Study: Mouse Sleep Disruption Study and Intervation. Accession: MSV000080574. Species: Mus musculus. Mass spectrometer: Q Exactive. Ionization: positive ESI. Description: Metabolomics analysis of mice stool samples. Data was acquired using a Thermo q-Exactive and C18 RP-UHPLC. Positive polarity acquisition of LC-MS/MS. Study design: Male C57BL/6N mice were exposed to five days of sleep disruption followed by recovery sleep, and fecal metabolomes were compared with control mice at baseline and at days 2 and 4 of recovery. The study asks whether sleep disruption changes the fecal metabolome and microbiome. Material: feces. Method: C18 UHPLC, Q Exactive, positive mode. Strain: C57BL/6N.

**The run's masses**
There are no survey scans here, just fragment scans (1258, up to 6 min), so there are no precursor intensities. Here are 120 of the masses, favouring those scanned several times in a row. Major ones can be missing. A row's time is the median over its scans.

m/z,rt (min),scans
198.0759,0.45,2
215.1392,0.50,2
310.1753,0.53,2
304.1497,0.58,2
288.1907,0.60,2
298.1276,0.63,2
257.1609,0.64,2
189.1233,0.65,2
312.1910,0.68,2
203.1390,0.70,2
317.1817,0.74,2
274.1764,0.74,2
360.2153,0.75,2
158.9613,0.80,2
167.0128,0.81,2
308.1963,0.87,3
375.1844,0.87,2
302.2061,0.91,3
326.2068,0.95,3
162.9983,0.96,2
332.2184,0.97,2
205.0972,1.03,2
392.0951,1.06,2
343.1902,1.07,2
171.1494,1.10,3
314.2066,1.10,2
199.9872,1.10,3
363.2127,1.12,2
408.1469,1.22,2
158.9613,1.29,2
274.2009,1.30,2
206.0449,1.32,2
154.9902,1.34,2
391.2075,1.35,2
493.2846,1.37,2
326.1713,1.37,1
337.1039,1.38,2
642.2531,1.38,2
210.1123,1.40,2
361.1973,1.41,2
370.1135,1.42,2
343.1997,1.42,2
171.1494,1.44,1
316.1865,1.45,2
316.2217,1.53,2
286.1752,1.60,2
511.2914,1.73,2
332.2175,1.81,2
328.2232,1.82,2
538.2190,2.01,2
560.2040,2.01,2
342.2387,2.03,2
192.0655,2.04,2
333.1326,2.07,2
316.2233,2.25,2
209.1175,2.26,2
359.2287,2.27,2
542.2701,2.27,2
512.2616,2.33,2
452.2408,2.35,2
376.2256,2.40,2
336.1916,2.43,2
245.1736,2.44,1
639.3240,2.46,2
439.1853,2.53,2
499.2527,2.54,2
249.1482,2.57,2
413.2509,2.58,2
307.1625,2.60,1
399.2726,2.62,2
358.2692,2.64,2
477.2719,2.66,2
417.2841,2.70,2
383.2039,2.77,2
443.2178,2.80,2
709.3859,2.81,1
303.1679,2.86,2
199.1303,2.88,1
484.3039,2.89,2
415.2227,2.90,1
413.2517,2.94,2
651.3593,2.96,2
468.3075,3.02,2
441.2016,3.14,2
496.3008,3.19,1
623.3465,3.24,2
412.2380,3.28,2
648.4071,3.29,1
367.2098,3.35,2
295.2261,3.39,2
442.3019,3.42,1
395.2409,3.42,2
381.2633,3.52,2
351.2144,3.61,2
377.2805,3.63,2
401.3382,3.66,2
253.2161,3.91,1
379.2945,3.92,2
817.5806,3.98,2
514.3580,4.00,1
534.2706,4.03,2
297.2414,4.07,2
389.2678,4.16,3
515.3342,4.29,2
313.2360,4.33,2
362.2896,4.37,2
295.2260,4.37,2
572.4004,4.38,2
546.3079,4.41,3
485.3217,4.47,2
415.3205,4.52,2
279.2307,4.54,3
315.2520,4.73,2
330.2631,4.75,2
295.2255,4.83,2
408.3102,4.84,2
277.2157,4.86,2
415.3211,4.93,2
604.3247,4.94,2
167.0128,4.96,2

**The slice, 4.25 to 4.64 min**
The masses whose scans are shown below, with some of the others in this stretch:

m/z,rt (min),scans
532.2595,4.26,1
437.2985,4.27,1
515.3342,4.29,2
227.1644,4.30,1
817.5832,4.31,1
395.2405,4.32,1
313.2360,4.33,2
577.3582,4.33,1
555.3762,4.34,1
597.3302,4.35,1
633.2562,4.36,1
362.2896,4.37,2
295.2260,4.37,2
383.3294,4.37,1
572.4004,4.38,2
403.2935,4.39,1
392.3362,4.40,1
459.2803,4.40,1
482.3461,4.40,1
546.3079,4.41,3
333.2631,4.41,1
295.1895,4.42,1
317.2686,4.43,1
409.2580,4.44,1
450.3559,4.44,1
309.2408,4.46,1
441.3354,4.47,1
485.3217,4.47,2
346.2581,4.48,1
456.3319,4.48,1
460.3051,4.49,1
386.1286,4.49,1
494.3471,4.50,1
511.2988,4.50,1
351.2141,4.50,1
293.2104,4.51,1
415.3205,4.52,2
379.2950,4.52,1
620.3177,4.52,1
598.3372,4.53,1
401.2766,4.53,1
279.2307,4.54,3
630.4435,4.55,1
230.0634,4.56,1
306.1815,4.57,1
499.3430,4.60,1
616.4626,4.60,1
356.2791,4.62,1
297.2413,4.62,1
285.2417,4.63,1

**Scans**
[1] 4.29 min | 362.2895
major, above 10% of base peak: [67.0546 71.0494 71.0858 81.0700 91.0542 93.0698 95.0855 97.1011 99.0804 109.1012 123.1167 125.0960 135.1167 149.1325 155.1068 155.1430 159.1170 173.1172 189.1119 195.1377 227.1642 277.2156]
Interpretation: Tentatively the lipid FA 19:1;O3 (C19H36O5, [M+NH4]+).
Peak formulas, by exact mass: 67.0546 C5H7+ | 71.0494 C4H7O+ | 71.0858 C5H11+ | 81.0700 C6H9+ | 91.0542 C7H7+ | 93.0698 C7H9+ | 95.0855 C7H11+ | 97.1011 C7H13+ | 99.0804 C6H11O+ | 109.1012 C8H13+ | 123.1167 C9H15+ | 125.0960 C8H13O+ | 135.1167 C10H15+ | 149.1325 C11H17+ | 155.1068 C9H15O2+ | 155.1430 C10H19O+ | 159.1170 C12H15+ | 173.1172 C9H17O3+ (loss of C10H23NO2) | 189.1119 C9H17O4+ (loss of C10H23NO) | 195.1377 C12H19O2+ | 277.2156 C18H29O2+

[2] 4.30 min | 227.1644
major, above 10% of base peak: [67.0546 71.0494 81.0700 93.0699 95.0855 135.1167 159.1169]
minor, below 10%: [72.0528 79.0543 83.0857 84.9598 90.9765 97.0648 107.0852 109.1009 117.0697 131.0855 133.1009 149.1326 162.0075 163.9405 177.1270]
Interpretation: Tentatively the lipid FA 12:2;O methyl ester (C13H22O3, [M+H]+).
Peak formulas, by exact mass: 67.0546 C5H7+ (loss of C8H16O3) | 71.0494 C4H7O+ (loss of C9H16O2) | 79.0543 C6H7+ (loss of C7H16O3) | 81.0700 C6H9+ (loss of C7H14O3) | 93.0699 C7H9+ (loss of C6H14O3) | 95.0855 C7H11+ (loss of C6H12O3) | 107.0852 C8H11+ (loss of C5H12O3) | 133.1009 C10H13+ | 135.1167 C10H15+ (loss of C3H8O3) | 149.1326 C11H17+ (loss of C2H6O3) | 159.1169 C12H15+

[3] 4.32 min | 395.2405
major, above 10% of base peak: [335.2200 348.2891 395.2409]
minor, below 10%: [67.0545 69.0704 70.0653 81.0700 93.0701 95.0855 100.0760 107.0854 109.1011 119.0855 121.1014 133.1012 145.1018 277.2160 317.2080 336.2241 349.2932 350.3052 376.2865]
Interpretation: Losses from the precursor: C2H4O2 to 335.2200. Fragments with one fitting formula: 145.1018 C11H13+, 133.1012 C10H13+, 121.1014 C9H13+, 119.0855 C9H11+, 109.1011 C8H13+, 107.0854 C8H11+, 100.0760 C5H10NO+, 95.0855 C7H11+, 93.0701 C7H9+, 81.0700 C6H9+, 70.0653 C4H8N+, 69.0704 C5H9+, 67.0545 C5H7+. Formula: undetermined. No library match.

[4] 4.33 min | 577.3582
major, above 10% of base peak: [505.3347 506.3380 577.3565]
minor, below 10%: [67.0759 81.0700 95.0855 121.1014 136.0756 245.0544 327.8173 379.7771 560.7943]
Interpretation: Tentative composition C27H54NaO11+. This scan alone may not settle the call.
Candidates for C27H54O11 [M+Na]+, with the chance of each: 0.32 CCCCCCCCOCCOCCOCCOCCOCCOCCOCCOCCOCCC(=O)O | 0.68 not listed
Peak formulas, by exact mass: 95.0855 C7H11+ | 577.3565 precursor

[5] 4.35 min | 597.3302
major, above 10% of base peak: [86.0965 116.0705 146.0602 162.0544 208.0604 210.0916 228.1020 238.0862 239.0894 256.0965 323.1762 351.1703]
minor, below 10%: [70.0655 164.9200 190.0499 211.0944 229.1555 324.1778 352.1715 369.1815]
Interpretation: Fragments with one fitting formula: 116.0705 C5H10NO2+, 86.0965 C5H12N+, 70.0655 C4H8N+. Formula: undetermined. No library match.

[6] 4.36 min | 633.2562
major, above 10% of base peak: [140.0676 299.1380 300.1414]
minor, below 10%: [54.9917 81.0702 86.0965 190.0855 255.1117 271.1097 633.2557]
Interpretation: Tentative composition C33H37N4O9+.
Peak formulas, by exact mass: 81.0702 C6H9+ | 190.0855 C11H12NO2+ | 255.1117 C15H15N2O2+ | 299.1380 C17H19N2O3+ | 633.2557 precursor

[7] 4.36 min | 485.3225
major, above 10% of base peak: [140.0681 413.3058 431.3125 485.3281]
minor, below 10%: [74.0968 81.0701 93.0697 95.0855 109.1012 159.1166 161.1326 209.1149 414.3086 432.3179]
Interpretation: Tentative composition C30H45O5+. This scan alone may not settle the call.

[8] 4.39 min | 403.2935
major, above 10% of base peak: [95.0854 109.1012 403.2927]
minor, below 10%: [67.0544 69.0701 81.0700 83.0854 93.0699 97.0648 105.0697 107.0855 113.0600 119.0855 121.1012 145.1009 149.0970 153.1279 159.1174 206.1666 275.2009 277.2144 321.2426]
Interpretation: Tentative composition C22H40N2NaO3+. This ion alone may not settle the call.
Peak formulas, by exact mass: 67.0544 C5H7+ | 69.0701 C5H9+ | 81.0700 C6H9+ | 83.0854 C6H11+ | 93.0699 C7H9+ | 95.0854 C7H11+ | 97.0648 C6H9O+ | 105.0697 C8H9+ | 107.0855 C8H11+ | 109.1012 C8H13+ | 113.0600 C6H9O2+ | 119.0855 C9H11+ | 121.1012 C9H13+ | 145.1009 C11H13+ | 149.0970 C10H13O+ | 153.1279 C10H17O+ | 159.1174 C12H15+ | 206.1666 C14H22O+• | 275.2009 C18H27O2+ | 321.2426 C20H33O3+ (loss of C2H7N2Na) | 403.2927 precursor

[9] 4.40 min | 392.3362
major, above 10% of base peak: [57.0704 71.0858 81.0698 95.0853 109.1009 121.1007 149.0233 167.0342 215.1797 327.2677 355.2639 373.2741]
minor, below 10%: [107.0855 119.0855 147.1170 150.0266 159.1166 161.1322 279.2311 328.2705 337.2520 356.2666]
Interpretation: Fragments with one fitting formula: 161.1322 C12H17+, 159.1166 C12H15+, 147.1170 C11H15+, 121.1007 C9H13+, 119.0855 C9H11+, 109.1009 C8H13+, 107.0855 C8H11+, 95.0853 C7H11+, 81.0698 C6H9+, 71.0858 C5H11+, 57.0704 C4H9+. Formula: undetermined. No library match.

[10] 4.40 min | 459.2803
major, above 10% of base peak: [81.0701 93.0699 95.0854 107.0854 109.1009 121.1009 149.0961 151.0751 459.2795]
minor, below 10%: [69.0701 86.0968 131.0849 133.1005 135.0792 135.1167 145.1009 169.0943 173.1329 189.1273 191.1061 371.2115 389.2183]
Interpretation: Fragments with one fitting formula: 173.1329 C13H17+, 145.1009 C11H13+, 135.1167 C10H15+, 133.1005 C10H13+, 131.0849 C10H11+, 121.1009 C9H13+, 109.1009 C8H13+, 107.0854 C8H11+, 95.0854 C7H11+, 93.0699 C7H9+, 86.0968 C5H12N+, 81.0701 C6H9+, 69.0701 C5H9+. Candidate ion formulas, none certain: C20H43O11+ 0.45. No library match.

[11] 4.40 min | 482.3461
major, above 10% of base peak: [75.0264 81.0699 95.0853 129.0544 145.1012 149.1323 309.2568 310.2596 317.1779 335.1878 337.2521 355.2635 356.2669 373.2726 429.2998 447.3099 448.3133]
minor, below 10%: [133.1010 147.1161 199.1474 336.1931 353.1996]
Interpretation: Tentative composition C27H48NO6+. This scan alone may not settle the call.
Peak formulas, by exact mass: 81.0699 C6H9+ | 95.0853 C7H11+ | 129.0544 C6H9O3+ | 133.1010 C10H13+ | 145.1012 C11H13+ | 147.1161 C11H15+ | 149.1323 C11H17+ | 199.1474 C15H19+ | 337.2521 C24H33O+ | 355.2635 C24H35O2+ | 373.2726 C24H37O3+ | 429.2998 C27H41O4+ (loss of 2 H2O + NH3) | 447.3099 C27H43O5+ (loss of H2O + NH3)

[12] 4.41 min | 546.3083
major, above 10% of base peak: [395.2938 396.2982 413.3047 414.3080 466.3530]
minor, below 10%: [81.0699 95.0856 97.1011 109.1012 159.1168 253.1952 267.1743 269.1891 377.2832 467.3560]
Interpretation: Ion formula C27H48NO8S+; adduct and structure open. This scan alone may not settle the call.

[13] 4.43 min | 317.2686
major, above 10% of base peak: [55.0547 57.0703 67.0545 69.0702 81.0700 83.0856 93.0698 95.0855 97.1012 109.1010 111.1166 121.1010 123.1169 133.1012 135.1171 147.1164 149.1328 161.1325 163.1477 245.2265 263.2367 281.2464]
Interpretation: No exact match. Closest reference: 16-hydroxypalmitic acid, O=C(O)CCCCCCCCCCCCCCCO ([M+H]+ 273.2424), shifted by +44.0262 (+C2H4O). 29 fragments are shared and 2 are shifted. Formula C18H36O4, [M+H]+. Treat the relationship as a lead only.
Peak formulas, by exact mass: 55.0547 C4H7+ | 57.0703 C4H9+ | 67.0545 C5H7+ | 69.0702 C5H9+ | 81.0700 C6H9+ | 83.0856 C6H11+ | 93.0698 C7H9+ | 95.0855 C7H11+ | 97.1012 C7H13+ | 109.1010 C8H13+ | 111.1166 C8H15+ | 121.1010 C9H13+ | 123.1169 C9H15+ | 135.1171 C10H15+ | 149.1328 C11H17+ | 163.1477 C12H19+ | 263.2367 C18H31O+ (loss of 3 H2O) | 281.2464 C18H33O2+ (loss of 2 H2O)

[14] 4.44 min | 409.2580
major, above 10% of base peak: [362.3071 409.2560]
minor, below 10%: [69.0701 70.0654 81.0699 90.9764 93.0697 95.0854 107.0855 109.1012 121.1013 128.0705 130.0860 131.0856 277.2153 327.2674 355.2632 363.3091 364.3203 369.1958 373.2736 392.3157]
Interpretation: Losses from the precursor: C5H8O4 to 277.2153. Fragments with one fitting formula: 131.0856 C10H11+, 121.1013 C9H13+, 109.1012 C8H13+, 107.0855 C8H11+, 95.0854 C7H11+, 93.0697 C7H9+, 81.0699 C6H9+, 70.0654 C4H8N+, 69.0701 C5H9+. Formula: undetermined. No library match.

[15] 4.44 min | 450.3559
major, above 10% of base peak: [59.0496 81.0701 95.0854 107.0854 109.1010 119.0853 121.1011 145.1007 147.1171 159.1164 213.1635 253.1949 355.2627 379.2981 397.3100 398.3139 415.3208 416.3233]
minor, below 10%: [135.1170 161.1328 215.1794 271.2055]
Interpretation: Ion C27H48NO4+, likely [M+NH4]+ of C27H44O4; structure open. Likely class: Steroids and steroid derivatives.
Candidates for C27H44O4 [M+NH4]+, with the chance of each: 0.17 3beta,7alpha-Dihydroxy-5-cholestenoate, CC(CCCC(C)C1CCC2C3C(O)C=C4CC(O)CCC4(C)C3CCC12C)C(=O)O | 0.03 CC(CCCC(C)C1CCC2C3=CCC4CC(O)CCC4(C)C3CC(O)C21C)C(=O)O (in silico) | 0.80 not listed
Peak formulas, by exact mass: 59.0496 C3H7O+ | 81.0701 C6H9+ | 95.0854 C7H11+ | 107.0854 C8H11+ | 109.1010 C8H13+ | 119.0853 C9H11+ | 121.1011 C9H13+ | 135.1170 C10H15+ | 145.1007 C11H13+ | 147.1171 C11H15+ | 159.1164 C12H15+ | 161.1328 C12H17+ | 213.1635 C16H21+ | 215.1794 C16H23+ | 355.2627 C24H35O2+ | 379.2981 C27H39O+ | 397.3100 C27H41O2+ (loss of 2 H2O + NH3) | 415.3208 C27H43O3+ (loss of H2O + NH3)

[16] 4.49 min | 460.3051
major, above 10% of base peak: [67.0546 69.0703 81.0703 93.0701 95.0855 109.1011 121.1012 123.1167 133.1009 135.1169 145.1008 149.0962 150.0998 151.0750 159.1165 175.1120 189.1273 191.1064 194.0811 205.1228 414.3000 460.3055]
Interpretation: Ion formula C27H42NO5+; adduct and structure open.
Peak formulas, by exact mass: 67.0546 C5H7+ | 69.0703 C5H9+ | 81.0703 C6H9+ | 93.0701 C7H9+ | 95.0855 C7H11+ | 109.1011 C8H13+ | 121.1012 C9H13+ | 123.1167 C9H15+ | 133.1009 C10H13+ | 135.1169 C10H15+ | 145.1008 C11H13+ | 149.0962 C10H13O+ | 151.0750 C9H11O2+ | 159.1165 C12H15+ | 175.1120 C12H15O+ | 189.1273 C13H17O+ | 191.1064 C12H15O2+ | 194.0811 C10H12NO3+ | 205.1228 C13H17O2+ | 414.3000 C26H40NO3+ (loss of CH2O2) | 460.3055 precursor

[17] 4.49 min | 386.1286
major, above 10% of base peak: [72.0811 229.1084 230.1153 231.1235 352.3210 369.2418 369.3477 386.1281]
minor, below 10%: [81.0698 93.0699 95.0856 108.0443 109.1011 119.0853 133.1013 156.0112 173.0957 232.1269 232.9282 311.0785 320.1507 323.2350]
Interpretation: Tentative composition C18H20N5O3S+.
Peak formulas, by exact mass: 72.0811 C4H10N+ | 81.0698 C6H9+ | 93.0699 C7H9+ | 95.0856 C7H11+ | 108.0443 C6H6NO+ | 109.1011 C8H13+ | 119.0853 C9H11+ | 133.1013 C10H13+ | 156.0112 C6H6NO2S+ | 173.0957 C12H13O+ | 229.1084 C12H13N4O+ (loss of C6H7NO2S) | 230.1153 C12H14N4O+• | 231.1235 C12H15N4O+ (loss of C6H5NO2S) | 320.1507 C18H18N5O+ (loss of H2O2S) | 386.1281 precursor

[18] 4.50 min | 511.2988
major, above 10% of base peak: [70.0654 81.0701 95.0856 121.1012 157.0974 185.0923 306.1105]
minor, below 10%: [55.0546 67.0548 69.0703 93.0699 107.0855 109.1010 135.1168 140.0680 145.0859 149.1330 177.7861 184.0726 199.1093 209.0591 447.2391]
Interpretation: Fragments with one fitting formula: 121.1012 C9H13+, 109.1010 C8H13+, 95.0856 C7H11+, 81.0701 C6H9+, 70.0654 C4H8N+, 69.0703 C5H9+, 67.0548 C5H7+. Formula: undetermined. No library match.

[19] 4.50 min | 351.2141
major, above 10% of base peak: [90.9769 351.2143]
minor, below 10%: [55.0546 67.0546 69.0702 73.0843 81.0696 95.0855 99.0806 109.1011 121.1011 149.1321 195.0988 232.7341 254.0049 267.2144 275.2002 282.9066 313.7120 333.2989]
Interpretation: Tentative composition C18H32NaO5+. This spectrum alone may not be enough to confirm it.
Peak formulas, by exact mass: 55.0546 C4H7+ | 67.0546 C5H7+ | 69.0702 C5H9+ | 81.0696 C6H9+ | 95.0855 C7H11+ | 99.0806 C6H11O+ | 109.1011 C8H13+ | 121.1011 C9H13+ | 149.1321 C11H17+ | 195.0988 C9H16NaO3+ (loss of C9H16O2) | 275.2002 C18H27O2+ | 351.2143 precursor

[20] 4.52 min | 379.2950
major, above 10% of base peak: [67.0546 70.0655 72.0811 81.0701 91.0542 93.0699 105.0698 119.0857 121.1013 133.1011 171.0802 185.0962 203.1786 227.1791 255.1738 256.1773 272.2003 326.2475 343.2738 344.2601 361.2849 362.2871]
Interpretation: Ion C22H39N2O3+, likely [M+H]+ of C22H38N2O3; structure open.
Peak formulas, by exact mass: 67.0546 C5H7+ | 70.0655 C4H8N+ | 72.0811 C4H10N+ | 81.0701 C6H9+ | 91.0542 C7H7+ | 93.0699 C7H9+ | 105.0698 C8H9+ | 119.0857 C9H11+ | 121.1013 C9H13+ | 133.1011 C10H13+ | 171.0802 C12H11O+ | 185.0962 C13H13O+ | 203.1786 C15H23+ (loss of C7H16N2O3) | 326.2475 C22H32NO+ (loss of 2 H2O + NH3) | 343.2738 C22H35N2O+ (loss of 2 H2O) | 344.2601 C22H34NO2+ (loss of H2O + NH3) | 361.2849 C22H37N2O2+ (loss of H2O)

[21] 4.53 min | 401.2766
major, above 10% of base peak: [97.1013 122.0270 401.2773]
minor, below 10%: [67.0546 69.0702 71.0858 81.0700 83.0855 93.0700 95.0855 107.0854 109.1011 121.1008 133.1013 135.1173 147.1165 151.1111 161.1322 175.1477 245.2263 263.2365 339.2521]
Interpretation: Comes out with scan 20, and together they fit one molecule, C22H38N2O3, as [M+H]+ there and [M+Na]+ here. That would make the ion C22H38N2NaO3+.
Peak formulas, by exact mass: 67.0546 C5H7+ | 69.0702 C5H9+ | 71.0858 C5H11+ | 81.0700 C6H9+ | 83.0855 C6H11+ | 93.0700 C7H9+ | 95.0855 C7H11+ | 97.1013 C7H13+ | 107.0854 C8H11+ | 109.1011 C8H13+ | 121.1008 C9H13+ | 133.1013 C10H13+ | 135.1173 C10H15+ | 147.1165 C11H15+ | 151.1111 C10H15O+ | 161.1322 C12H17+ | 175.1477 C13H19+ | 245.2263 C18H29+ (loss of C4H9N2NaO3) | 263.2365 C18H31O+ (loss of C4H7N2NaO2) | 339.2521 C21H34NNaO+• | 401.2773 precursor

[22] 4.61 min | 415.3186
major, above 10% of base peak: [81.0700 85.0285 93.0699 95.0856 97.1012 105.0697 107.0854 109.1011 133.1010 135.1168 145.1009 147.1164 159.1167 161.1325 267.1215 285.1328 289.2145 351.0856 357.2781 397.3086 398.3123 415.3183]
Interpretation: Comes out with scan 15, and together they fit one molecule, C27H44O4, as [M+NH4]+ there and [M+H-H2O]+ here. So this ion is probably C27H43O3+.
Candidates for C27H46O5 [M+H-2H2O]+, with the chance of each: 0.12 CC(C)OC(=O)CCC(C)C1CCC2C3C(O)C(O)C4CC(O)CCC4(C)C3CCC12C | 0.03 CC(C)OC(=O)CCC(C)C1CCC2C3C(O)CC4CC(O)CCC4(C)C3CC(O)C12C | 0.85 not listed
Peak formulas, by exact mass: 81.0700 C6H9+ | 85.0285 C4H5O2+ | 93.0699 C7H9+ | 95.0856 C7H11+ | 97.1012 C7H13+ | 105.0697 C8H9+ | 107.0854 C8H11+ | 109.1011 C8H13+ | 133.1010 C10H13+ | 135.1168 C10H15+ | 145.1009 C11H13+ | 147.1164 C11H15+ | 159.1167 C12H15+ | 161.1325 C12H17+ | 289.2145 C19H29O2+ (loss of C8H14O) | 357.2781 C24H37O2+ (loss of C3H6O) | 397.3086 C27H41O2+ (loss of H2O) | 415.3183 precursor

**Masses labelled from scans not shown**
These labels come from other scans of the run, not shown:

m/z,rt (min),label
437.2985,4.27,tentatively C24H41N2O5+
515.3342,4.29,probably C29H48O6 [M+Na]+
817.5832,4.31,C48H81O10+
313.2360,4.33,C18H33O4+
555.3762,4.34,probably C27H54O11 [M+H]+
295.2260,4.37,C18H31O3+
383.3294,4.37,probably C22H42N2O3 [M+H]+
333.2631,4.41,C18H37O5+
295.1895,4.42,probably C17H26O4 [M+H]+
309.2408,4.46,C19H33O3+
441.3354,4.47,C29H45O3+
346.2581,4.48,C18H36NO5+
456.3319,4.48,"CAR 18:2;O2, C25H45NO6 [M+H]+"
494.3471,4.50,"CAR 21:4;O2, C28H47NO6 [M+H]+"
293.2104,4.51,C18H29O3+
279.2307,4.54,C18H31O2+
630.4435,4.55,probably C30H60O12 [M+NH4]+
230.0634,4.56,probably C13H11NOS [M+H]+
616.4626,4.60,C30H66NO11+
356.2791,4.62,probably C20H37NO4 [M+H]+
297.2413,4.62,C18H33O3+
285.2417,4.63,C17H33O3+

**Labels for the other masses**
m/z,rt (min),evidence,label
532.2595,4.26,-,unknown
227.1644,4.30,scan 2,"tentatively FA 12:2;O methyl ester, C13H22O3 [M+H]+"
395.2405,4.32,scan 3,unknown
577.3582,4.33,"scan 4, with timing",probably [M+Na]+ of the molecule that gives 555.3762 (C27H54O11)
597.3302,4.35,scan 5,unknown
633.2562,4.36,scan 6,tentatively C33H37N4O9+
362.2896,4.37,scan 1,"tentatively FA 19:1;O3, C19H36O5 [M+NH4]+"
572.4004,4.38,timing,probably [M+NH4]+ of the molecule that gives 555.3762 (C27H54O11)
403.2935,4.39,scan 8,tentatively C22H40N2NaO3+
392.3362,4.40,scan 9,unknown
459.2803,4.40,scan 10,unknown
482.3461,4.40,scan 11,tentatively C27H48NO6+
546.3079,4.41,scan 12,probably C27H48NO8S+
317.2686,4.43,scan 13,probably C18H36O4 [M+H]+
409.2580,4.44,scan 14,unknown
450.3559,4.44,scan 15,probably C27H44O4 [M+NH4]+
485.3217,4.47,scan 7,tentatively C30H45O5+
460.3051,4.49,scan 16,C27H42NO5+
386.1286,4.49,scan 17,tentatively C18H20N5O3S+
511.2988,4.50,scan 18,unknown
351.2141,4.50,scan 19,tentatively C18H32NaO5+
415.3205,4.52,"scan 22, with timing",probably [M+H-H2O]+ of the molecule that gives 450.3559 (C27H44O4)
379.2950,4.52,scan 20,probably C22H38N2O3 [M+H]+
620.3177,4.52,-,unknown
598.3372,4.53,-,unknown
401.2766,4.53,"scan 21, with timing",probably [M+Na]+ of the molecule that gives 379.2950 (C22H38N2O3)
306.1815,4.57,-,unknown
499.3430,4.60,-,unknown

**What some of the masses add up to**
- At 4.34 min, 3 masses probably come from one molecule, C27H54O11: 555.3762 [M+H]+, 577.3582 [M+Na]+ and 572.4004 [M+NH4]+.
- At 4.44 min, 2 masses probably come from one molecule, C27H44O4: 450.3559 [M+NH4]+ and 415.3205 [M+H-H2O]+.
- At 4.52 min, 2 masses probably come from one molecule, C22H38N2O3: 379.2950 [M+H]+ and 401.2766 [M+Na]+.